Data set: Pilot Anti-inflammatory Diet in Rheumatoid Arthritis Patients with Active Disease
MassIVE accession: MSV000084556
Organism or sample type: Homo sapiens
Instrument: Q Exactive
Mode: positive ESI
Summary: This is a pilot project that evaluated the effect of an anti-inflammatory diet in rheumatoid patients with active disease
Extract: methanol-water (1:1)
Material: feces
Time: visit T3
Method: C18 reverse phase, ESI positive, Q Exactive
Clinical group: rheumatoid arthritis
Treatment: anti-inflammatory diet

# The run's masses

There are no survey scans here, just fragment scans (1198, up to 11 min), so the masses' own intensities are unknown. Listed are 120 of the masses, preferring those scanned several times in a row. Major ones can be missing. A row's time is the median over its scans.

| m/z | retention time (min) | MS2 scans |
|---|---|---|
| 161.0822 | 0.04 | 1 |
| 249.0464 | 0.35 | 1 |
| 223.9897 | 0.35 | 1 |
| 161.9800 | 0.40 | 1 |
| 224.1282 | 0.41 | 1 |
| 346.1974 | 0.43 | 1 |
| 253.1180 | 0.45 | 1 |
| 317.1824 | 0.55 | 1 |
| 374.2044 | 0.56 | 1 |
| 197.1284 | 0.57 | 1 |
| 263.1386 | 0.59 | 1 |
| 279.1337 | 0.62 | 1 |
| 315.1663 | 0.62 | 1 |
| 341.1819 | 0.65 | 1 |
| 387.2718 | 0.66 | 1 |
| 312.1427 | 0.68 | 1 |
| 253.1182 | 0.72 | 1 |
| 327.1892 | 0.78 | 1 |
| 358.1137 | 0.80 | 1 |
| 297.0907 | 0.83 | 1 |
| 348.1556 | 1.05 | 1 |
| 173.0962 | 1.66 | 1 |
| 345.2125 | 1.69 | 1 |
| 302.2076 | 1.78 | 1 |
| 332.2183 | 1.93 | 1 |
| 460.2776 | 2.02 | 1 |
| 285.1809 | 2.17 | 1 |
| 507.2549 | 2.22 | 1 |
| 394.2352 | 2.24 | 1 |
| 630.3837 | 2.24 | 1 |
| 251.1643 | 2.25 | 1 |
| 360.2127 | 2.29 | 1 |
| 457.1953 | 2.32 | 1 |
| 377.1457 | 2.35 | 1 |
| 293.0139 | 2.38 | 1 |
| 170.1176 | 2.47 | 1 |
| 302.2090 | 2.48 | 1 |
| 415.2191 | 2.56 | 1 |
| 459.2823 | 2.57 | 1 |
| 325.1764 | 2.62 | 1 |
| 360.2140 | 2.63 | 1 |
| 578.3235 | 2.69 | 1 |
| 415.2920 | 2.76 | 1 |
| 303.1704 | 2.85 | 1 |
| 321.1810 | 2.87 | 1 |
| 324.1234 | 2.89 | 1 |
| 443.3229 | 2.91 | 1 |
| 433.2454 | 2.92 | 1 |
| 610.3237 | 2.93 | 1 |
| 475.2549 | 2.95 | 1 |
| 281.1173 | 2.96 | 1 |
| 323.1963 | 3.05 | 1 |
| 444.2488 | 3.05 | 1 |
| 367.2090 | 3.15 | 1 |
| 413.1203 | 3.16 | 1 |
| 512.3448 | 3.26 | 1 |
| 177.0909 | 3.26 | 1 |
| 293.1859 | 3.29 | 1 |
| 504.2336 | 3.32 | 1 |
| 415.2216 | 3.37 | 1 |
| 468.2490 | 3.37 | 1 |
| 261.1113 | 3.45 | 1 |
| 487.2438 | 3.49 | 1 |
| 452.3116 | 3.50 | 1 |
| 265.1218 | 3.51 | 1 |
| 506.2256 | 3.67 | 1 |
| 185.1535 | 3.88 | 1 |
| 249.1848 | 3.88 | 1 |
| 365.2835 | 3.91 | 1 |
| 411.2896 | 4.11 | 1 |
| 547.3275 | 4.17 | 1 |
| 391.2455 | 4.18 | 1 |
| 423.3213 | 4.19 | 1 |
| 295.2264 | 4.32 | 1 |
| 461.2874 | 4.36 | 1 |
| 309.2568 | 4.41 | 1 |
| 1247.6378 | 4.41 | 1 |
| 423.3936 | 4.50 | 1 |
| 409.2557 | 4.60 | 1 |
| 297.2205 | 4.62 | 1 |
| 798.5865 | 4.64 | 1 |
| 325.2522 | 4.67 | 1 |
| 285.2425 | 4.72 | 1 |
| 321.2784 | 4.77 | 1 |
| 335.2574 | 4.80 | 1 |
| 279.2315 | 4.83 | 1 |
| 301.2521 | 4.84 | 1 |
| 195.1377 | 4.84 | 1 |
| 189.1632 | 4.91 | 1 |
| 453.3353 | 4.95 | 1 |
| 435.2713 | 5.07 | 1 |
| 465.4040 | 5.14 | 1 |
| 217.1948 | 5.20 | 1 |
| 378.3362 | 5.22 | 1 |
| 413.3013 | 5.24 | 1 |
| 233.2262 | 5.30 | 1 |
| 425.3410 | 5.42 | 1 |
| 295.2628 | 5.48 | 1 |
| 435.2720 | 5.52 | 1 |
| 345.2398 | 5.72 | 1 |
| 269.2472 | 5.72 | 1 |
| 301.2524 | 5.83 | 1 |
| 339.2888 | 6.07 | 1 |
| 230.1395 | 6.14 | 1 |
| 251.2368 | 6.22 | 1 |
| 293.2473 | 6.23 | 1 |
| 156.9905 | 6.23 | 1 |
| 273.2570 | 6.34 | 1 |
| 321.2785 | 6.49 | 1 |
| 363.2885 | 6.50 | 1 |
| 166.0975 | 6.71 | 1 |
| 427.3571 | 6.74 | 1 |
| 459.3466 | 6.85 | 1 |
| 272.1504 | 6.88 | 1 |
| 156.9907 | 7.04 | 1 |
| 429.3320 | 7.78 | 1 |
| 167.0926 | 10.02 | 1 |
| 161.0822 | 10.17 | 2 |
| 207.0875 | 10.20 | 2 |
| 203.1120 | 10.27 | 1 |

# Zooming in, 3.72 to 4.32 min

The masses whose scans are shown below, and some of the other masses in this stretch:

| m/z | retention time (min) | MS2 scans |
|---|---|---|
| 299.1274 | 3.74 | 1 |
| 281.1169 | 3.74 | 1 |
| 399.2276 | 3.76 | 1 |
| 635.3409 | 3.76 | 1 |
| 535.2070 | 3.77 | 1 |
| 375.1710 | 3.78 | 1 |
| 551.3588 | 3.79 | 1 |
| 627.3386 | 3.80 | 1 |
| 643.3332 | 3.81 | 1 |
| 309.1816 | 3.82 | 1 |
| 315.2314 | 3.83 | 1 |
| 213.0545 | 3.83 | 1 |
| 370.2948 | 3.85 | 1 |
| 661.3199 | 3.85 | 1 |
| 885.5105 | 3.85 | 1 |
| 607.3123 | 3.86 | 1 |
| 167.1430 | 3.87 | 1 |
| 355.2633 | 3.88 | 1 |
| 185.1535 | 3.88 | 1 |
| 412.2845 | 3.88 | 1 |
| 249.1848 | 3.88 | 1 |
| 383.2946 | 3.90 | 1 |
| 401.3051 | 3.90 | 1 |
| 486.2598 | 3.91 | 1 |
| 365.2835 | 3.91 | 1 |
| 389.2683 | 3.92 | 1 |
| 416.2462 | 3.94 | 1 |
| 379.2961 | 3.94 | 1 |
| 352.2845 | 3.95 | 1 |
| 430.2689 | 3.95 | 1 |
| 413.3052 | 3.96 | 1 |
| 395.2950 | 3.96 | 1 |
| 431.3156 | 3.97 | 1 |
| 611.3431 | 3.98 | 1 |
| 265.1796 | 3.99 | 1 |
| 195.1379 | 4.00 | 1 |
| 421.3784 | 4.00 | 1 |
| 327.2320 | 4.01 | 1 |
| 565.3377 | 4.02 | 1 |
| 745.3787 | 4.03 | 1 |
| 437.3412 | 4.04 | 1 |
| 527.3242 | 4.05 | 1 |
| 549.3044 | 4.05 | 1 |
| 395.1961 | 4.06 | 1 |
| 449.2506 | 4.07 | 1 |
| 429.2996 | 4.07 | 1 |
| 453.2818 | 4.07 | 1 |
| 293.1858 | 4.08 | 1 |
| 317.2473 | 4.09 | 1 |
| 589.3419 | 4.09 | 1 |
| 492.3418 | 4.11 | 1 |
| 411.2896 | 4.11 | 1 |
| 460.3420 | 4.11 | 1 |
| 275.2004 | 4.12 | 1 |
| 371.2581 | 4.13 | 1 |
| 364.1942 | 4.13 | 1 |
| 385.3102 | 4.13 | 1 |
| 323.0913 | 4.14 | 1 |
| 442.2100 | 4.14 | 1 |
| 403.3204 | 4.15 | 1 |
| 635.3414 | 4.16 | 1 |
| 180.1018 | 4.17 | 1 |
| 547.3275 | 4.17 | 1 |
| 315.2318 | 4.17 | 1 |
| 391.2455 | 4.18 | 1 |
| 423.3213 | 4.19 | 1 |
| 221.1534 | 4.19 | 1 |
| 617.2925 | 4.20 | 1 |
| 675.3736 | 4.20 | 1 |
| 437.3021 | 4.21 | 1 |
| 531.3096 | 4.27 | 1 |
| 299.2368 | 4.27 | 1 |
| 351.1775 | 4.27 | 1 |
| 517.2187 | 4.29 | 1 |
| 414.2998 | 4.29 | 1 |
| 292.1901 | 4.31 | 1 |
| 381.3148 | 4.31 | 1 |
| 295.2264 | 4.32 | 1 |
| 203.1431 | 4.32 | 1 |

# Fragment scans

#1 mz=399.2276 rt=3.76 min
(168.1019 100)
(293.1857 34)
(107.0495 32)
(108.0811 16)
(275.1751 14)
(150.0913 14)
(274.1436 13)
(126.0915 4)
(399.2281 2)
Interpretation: Assigned ions: 293.1857 C16H25N2O3+, 275.1751 C16H23N2O2+, 168.1019 C9H14NO2+, 150.0913 C9H12NO+, 108.0811 C7H10N+, 107.0495 C7H7O+. Likely formula C23H30N2O4 ([M+H]+, ion C23H31N2O4+). Confidence 0.85.

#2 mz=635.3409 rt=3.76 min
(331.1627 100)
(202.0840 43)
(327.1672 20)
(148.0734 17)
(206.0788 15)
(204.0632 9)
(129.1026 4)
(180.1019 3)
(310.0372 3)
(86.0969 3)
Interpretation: Likely formula C33H48N4O7 ([M+Na]+, ion C33H48N4NaO7+). A better scan would help confirm this. Confidence 0.76.

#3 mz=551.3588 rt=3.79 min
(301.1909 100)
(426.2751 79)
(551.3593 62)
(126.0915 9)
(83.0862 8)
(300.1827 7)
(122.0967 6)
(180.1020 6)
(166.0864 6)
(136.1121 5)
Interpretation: Peaks explained: 426.2751 C25H36N3O3+, 301.1909 C18H25N2O2+. Ion formula probably C32H47N4O4+. Confidence 0.50.

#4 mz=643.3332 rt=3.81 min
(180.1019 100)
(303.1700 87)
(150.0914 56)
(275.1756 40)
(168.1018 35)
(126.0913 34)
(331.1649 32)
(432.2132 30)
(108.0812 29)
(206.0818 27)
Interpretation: Ion formula probably C33H47N4O9+. A better scan would help confirm this. Confidence 0.73.

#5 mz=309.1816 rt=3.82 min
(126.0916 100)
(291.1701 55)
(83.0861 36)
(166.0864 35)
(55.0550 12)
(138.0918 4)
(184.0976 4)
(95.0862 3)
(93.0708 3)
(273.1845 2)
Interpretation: Formula candidates: C16H25N2O4+, score 0.87. The first would be C16H24N2O4 as [M+H]+. If C16H25N2O4+: fragments: 291.1701 C16H23N2O3+, 166.0864 C9H12NO2+, 138.0918 C8H12NO+, 126.0916 C7H12NO+, 83.0861 C6H11+, 55.0550 C4H7+. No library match.

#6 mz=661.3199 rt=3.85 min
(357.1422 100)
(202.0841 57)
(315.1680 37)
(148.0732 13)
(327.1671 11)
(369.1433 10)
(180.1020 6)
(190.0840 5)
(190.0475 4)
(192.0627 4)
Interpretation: Fragments: 202.0841 C10H13NNaO2+, 148.0732 C7H11NNaO+. Ion formula probably C34H46N4NaO8+. Confidence 0.70.

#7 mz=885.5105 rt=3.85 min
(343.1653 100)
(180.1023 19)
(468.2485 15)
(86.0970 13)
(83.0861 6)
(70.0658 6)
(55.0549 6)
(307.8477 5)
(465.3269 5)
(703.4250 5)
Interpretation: Small ions: 86.0970 C5H12N+, 83.0861 C6H11+, 70.0658 C4H8N+, 55.0549 C4H7+. No formula scored well. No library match.

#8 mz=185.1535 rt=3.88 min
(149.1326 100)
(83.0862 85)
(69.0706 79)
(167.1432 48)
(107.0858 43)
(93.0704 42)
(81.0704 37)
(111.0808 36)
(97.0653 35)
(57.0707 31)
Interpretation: Neutral losses: H2O to 167.1432, 2 H2O to 149.1326. Fragments: 167.1432 C11H19O+, 149.1326 C11H17+, 107.0858 C8H11+, 93.0704 C7H9+, 83.0862 C6H11+, 69.0706 C5H9+. [M+H]+ of C11H20O2; probably delta-Undecalactone, CCCCCCC1CCCC(=O)O1 or a near isomer. Confidence 0.79.
Ranked candidates:
- delta-Undecalactone, CCCCCCC1CCCC(=O)O1 as [M+H]+ (0.16)
- 11-hydroxyundecanoic acid, O=C(O)CCCCCCCCCCO as [M+H-H2O]+ (0.06)
- CCCCCCC1(C)CCC(=O)O1 as [M+H]+ (0.04)
- other (0.74)

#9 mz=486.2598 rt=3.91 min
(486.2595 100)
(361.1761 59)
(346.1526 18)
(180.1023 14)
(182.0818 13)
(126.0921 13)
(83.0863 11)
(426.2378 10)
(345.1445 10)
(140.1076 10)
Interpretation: Neutral losses: C2H4O2 to 426.2378. Fragments: 361.1761 C19H25N2O5+, 180.1023 C10H14NO2+. Ion formula probably C26H36N3O6+. Confidence 0.72.

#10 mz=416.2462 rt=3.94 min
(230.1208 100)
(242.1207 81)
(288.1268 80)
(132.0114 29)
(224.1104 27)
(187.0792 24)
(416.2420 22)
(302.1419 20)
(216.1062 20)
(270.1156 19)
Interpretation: Formula candidates: C21H38NO5S+, score 0.81. The first would be C21H37NO5S as [M+H]+. If C21H38NO5S+: peaks explained: 288.1268 C13H22NO4S+, 242.1207 C12H20NO2S+, 230.1208 C11H20NO2S+. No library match.

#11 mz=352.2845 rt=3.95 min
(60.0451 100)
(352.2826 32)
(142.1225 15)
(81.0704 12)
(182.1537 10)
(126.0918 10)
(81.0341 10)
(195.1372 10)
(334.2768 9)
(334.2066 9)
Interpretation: Peaks explained: 142.1225 C8H16NO+, 60.0451 C2H6NO+. Ion formula C21H38NO3+; adduct and structure open. Confidence 0.99.

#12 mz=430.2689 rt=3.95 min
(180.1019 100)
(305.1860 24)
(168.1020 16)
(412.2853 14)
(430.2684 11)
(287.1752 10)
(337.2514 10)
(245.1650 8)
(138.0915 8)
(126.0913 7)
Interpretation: Ion formula C24H36N3O4+; adduct and structure open. A better scan would help confirm this. Confidence 0.92.

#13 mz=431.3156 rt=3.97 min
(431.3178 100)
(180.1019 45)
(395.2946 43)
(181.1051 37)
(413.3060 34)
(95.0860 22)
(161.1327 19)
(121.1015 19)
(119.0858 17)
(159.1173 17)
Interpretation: Neutral losses: H2O to 413.3060, 2 H2O to 395.2946. Fragments: 413.3060 C27H41O3+, 395.2946 C27H39O2+, 95.0860 C7H11+. Ion formula C27H43O4+; adduct and structure open. Confidence 1.00.

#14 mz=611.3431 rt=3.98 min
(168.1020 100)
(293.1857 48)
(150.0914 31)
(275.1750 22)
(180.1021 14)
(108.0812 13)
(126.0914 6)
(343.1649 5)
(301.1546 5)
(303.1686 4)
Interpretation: Likely formula C33H46N4O7 ([M+H]+, ion C33H47N4O7+). Confidence 0.78. Class: Tetrapyrroles and derivatives. A better scan would help confirm this.

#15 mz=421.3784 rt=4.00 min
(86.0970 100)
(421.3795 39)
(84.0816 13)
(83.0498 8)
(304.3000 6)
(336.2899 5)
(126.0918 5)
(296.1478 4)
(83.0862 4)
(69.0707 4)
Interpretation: Fragments: 86.0970 C5H12N+, 84.0816 C5H10N+. Ion formula probably C26H49N2O2+. Confidence 0.66.

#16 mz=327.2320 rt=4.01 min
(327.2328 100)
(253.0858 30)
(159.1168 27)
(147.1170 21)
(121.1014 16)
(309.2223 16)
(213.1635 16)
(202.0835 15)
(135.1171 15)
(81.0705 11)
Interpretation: Neutral losses: H2O to 309.2223. Assigned product ions: 309.2223 C22H29O+, 159.1168 C12H15+, 147.1170 C11H15+, 121.1014 C9H13+. Ion formula C22H31O2+; adduct and structure open. Confidence 0.96.

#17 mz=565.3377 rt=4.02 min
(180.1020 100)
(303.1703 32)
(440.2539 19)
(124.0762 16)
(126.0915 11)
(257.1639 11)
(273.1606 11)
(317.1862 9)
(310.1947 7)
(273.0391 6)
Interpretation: Small ions: 126.0915 C7H12NO+, 124.0762 C7H10NO+. Formula candidates: C32H45N4O5+, score 0.08. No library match.

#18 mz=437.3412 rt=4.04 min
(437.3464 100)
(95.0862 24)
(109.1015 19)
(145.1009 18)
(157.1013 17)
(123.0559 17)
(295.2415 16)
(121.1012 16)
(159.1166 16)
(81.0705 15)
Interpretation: Small ions: 157.1013 C12H13+, 145.1009 C11H13+, 123.0559 C6H7N2O+, 109.1015 C8H13+, 95.0862 C7H11+. No formula scored well. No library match.

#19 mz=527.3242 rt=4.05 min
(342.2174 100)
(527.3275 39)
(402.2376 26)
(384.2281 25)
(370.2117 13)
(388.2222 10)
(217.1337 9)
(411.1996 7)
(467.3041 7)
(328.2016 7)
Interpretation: No formula scored well. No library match.

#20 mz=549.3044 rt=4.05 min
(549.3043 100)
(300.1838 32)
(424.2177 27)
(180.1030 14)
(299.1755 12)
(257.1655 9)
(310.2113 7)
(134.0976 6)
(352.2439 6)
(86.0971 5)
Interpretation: Small ions: 86.0971 C5H12N+. Often a marker: 86.0971 (leucine or isoleucine immonium); isomers are possible. No formula scored well. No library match.

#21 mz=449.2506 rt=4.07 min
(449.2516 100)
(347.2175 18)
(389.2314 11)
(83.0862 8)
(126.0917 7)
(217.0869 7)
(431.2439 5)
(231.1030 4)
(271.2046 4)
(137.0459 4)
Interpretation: Neutral losses: C2H4O2 to 389.2314. Small ions: 126.0917 C7H12NO+, 83.0862 C6H11+. No formula scored well. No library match.

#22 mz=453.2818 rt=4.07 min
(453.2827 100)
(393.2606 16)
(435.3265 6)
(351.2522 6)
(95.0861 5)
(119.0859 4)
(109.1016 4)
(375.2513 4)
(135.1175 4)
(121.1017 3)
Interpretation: Neutral losses: C2H4O2 to 393.2606. Likely formula C23H42O7 ([M+Na]+, ion C23H42NaO7+). A better scan would help confirm this. Confidence 0.80.

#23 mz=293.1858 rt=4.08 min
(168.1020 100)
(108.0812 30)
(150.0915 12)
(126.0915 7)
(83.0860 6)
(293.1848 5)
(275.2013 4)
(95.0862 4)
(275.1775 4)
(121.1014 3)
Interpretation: Peaks explained: 168.1020 C9H14NO2+, 150.0915 C9H12NO+, 108.0812 C7H10N+. Ion formula C16H25N2O3+; adduct and structure open. Confidence 0.98.

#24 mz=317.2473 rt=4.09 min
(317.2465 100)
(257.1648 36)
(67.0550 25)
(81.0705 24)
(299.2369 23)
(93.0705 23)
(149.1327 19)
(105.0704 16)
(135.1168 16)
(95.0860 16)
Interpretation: Neutral losses: H2O to 299.2369. Assigned product ions: 299.2369 C21H31O+, 81.0705 C6H9+, 67.0550 C5H7+. Ion formula C21H33O2+; adduct and structure open. Confidence 1.00.

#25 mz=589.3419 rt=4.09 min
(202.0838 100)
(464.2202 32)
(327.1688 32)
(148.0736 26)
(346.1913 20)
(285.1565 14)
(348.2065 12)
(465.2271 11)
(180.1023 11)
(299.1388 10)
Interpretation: No formula scored well. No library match.

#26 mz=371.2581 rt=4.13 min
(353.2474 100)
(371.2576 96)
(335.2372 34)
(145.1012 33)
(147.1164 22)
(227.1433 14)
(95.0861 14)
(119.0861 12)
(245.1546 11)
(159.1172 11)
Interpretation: Neutral losses: H2O to 353.2474, 2 H2O to 335.2372. Assigned product ions: 353.2474 C24H33O2+, 335.2372 C24H31O+, 227.1433 C16H19O+, 147.1164 C11H15+, 145.1012 C11H13+, 95.0861 C7H11+. Tentatively 3-alpha-7-beta-12-keto, CC(CCC(=O)O)C1CCC2C3C(O)CC4CC(O)CCC4(C)C3CC(=O)C12C or a related isomer (C24H38O5, [M+H-2H2O]+). Confidence 0.63. Class: Steroids and steroid derivatives.
Ranked candidates:
- 3-alpha-7-beta-12-keto, CC(CCC(=O)O)C1CCC2C3C(O)CC4CC(O)CCC4(C)C3CC(=O)C12C as [M+H-2H2O]+ (0.26)
- 9(11),(5beta)-Cholenic acid-3alpha-ol-12-one, CC(CCC(=O)O)C1CCC2C3CCC4CC(O)CCC4(C)C3=CC(=O)C12C as [M+H-H2O]+ (0.07)
- CC(CCC(=O)O)C1CCC2C3CCC4CC(O)CCC4(C)C3C(O)C(=O)C12C as [M+H-2H2O]+ (0.06)
- other (0.61)

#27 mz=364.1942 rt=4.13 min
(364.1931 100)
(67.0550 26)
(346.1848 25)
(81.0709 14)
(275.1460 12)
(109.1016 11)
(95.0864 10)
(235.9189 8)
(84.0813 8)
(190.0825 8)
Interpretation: Neutral losses: H2O to 346.1848. Ion formula probably C20H30NO3S+. A better scan would help confirm this. Confidence 0.85.

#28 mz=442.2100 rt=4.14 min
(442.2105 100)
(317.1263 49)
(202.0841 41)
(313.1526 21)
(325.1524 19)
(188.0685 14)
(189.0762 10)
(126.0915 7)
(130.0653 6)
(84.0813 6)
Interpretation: Likely formula C25H29N3O3 ([M+Na]+, ion C25H29N3NaO3+). A better scan would help confirm this. Confidence 0.73.

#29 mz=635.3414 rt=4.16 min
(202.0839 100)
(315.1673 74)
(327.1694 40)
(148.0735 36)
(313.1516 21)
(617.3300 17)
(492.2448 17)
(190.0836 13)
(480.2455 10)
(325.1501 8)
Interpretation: Neutral losses: H2O to 617.3300. Peaks explained: 617.3300 C33H46N4NaO6+, 202.0839 C10H13NNaO2+, 148.0735 C7H11NNaO+. Ion formula probably C33H48N4NaO7+. Confidence 0.69.

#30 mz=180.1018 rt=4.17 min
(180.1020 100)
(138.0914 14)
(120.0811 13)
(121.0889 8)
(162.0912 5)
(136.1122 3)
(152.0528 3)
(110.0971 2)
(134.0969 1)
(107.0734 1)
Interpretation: Fragment formulas: 162.0912 C10H12NO+, 138.0914 C8H12NO+, 136.1122 C9H14N+, 134.0969 C9H12N+, 120.0811 C8H10N+, 110.0971 C7H12N+. Ion formula C10H14NO2+; adduct and structure open. Confidence 0.99.

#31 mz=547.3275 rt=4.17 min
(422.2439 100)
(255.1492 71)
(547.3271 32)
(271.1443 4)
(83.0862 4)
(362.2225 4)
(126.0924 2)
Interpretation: Fragments: 422.2439 C25H32N3O3+, 271.1443 C16H19N2O2+, 255.1492 C16H19N2O+. Likely formula C32H42N4O4 ([M+H]+, ion C32H43N4O4+). Confidence 0.79.

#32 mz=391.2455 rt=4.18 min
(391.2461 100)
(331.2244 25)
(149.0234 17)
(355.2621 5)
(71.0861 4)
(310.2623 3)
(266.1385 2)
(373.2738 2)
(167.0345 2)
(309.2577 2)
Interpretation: Neutral losses: C2H4O2 to 331.2244. Assigned ions: 331.2244 C19H32NaO3+, 167.0345 C8H7O4+, 149.0234 C8H5O3+, 71.0861 C5H11+. Likely formula C21H36O5 ([M+Na]+, ion C21H36NaO5+). Confidence 0.76.

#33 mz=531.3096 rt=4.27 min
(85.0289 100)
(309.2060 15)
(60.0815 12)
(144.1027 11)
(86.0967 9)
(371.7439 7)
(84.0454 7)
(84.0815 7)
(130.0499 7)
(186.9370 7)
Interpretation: Small ions: 144.1027 C7H14NO2+, 86.0967 C5H12N+, 85.0289 C4H5O2+, 84.0454 C4H6NO+, 60.0815 C3H10N+. Often a marker: 85.0289 (the acylcarnitine marker); isomers are possible. Formula candidates: C26H47N2O7S+, score 0.34. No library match.

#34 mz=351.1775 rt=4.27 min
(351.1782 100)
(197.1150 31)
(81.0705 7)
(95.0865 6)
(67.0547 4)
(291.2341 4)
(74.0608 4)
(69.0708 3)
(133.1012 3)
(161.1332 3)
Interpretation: Fragments: 197.1150 C9H18NaO3+, 81.0705 C6H9+. Tentatively Cyclohexane-1,2-dicarboxylic mono carboxyisooctyl ester, CC(CCCOC(=O)C1CCCCC1C(=O)O)CCCC(=O)O or a related isomer (C17H28O6, [M+Na]+). Confidence 0.69.
Ranked candidates for C17H28O6 [M+Na]+:
- Cyclohexane-1,2-dicarboxylic mono carboxyisooctyl ester, CC(CCCOC(=O)C1CCCCC1C(=O)O)CCCC(=O)O (0.44)
- 2-(8-carboxyoctoxycarbonyl)cyclohexane-1-carboxylic acid, O=C(O)CCCCCCCCOC(=O)C1CCCCC1C(=O)O (0.04)
- other (0.52)

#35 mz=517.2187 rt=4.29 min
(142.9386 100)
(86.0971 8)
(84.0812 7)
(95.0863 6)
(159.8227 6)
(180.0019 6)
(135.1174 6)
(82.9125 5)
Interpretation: Small ions: 135.1174 C10H15+, 95.0863 C7H11+, 86.0971 C5H12N+, 84.0812 C5H10N+. No formula scored well. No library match.

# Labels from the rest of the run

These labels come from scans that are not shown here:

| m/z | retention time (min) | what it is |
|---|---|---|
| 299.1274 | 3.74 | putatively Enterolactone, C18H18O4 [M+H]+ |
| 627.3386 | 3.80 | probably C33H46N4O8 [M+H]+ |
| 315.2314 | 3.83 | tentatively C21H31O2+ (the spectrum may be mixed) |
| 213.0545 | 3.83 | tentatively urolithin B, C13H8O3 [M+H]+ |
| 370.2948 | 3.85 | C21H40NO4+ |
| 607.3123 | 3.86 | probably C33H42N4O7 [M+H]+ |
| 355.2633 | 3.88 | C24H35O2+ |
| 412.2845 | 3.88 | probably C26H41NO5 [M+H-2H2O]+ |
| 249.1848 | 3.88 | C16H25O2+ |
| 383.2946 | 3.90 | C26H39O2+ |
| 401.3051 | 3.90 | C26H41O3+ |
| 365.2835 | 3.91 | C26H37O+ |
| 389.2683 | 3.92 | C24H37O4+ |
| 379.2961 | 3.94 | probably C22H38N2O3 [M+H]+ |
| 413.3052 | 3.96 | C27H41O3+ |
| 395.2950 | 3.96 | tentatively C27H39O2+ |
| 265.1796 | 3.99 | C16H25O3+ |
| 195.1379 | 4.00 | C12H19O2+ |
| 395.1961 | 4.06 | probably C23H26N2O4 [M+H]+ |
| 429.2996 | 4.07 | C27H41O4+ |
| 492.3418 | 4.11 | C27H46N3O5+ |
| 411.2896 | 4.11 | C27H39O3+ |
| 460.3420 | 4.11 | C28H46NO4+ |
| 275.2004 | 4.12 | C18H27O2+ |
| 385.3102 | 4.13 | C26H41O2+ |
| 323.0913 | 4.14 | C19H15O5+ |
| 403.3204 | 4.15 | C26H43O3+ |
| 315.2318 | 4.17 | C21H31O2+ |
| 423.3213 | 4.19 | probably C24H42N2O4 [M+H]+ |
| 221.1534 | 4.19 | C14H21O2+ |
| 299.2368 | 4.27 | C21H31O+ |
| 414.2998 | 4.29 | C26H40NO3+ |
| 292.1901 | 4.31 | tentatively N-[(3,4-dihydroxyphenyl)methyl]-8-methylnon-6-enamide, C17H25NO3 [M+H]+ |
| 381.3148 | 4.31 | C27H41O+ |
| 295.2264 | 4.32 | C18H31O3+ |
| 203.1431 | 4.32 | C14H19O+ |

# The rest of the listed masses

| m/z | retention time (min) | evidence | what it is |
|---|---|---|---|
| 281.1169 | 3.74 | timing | probably [M+H-H2O]+ of the molecule that gives 299.1274 (putatively Enterolactone) |
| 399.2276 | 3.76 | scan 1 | probably C23H30N2O4 [M+H]+ |
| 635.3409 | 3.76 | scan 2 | probably C33H48N4O7 [M+Na]+ |
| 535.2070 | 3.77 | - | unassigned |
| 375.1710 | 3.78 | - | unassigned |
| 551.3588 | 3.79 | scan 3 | tentatively C32H47N4O4+ |
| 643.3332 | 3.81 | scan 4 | tentatively C33H47N4O9+ |
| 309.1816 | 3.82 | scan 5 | unassigned |
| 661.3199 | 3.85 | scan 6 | tentatively C34H46N4NaO8+ |
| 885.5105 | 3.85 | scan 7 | unassigned |
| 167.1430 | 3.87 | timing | probably [M+H-H2O]+ of the molecule that gives 185.1535 (likely delta-Undecalactone or an isomer) |
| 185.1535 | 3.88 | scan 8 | likely delta-Undecalactone or an isomer, C11H20O2 [M+H]+ |
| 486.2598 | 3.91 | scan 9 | tentatively C26H36N3O6+ |
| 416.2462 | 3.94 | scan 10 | unassigned |
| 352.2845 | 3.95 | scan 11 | C21H38NO3+ |
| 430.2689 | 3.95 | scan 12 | probably C24H36N3O4+ |
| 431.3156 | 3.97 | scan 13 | C27H43O4+ |
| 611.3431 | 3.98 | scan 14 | probably C33H46N4O7 [M+H]+ |
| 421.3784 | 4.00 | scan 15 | tentatively C26H49N2O2+ |
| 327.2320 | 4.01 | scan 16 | C22H31O2+ |
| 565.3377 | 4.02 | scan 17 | unassigned |
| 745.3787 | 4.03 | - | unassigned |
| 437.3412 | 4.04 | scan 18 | unassigned |
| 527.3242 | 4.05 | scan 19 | unassigned |
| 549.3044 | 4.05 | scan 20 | unassigned |
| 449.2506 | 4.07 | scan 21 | unassigned |
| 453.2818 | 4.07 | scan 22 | probably C23H42O7 [M+Na]+ |
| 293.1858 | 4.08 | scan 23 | C16H25N2O3+ |
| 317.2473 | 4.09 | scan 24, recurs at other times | C21H33O2+ (perhaps background, or a peak's tail) |
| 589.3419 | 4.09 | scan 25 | unassigned |
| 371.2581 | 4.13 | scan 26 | tentatively 3-alpha-7-beta-12-keto or an isomer, C24H38O5 [M+H-2H2O]+ |
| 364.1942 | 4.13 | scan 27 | tentatively C20H30NO3S+ |
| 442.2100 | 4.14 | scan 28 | probably C25H29N3O3 [M+Na]+ |
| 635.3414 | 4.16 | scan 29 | tentatively C33H48N4NaO7+ |
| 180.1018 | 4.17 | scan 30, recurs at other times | C10H14NO2+ (perhaps background, or a peak's tail) |
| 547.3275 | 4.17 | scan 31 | probably C32H42N4O4 [M+H]+ |
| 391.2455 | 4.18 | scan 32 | probably C21H36O5 [M+Na]+ |
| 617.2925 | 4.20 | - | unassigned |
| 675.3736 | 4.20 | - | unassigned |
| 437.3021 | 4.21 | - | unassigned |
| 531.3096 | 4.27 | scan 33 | unassigned |
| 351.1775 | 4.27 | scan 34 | tentatively Cyclohexane-1,2-dicarboxylic mono carboxyisooctyl ester or an isomer, C17H28O6 [M+Na]+, usually a lab contaminant |
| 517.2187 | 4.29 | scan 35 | unassigned |

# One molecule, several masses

- At 3.74 min, 2 masses probably come from one molecule, putatively Enterolactone (C18H18O4): 299.1274 [M+H]+ and 281.1169 [M+H-H2O]+.
- At 3.88 min, 2 masses probably come from one molecule, likely delta-Undecalactone or an isomer (C11H20O2): 185.1535 [M+H]+ and 167.1430 [M+H-H2O]+.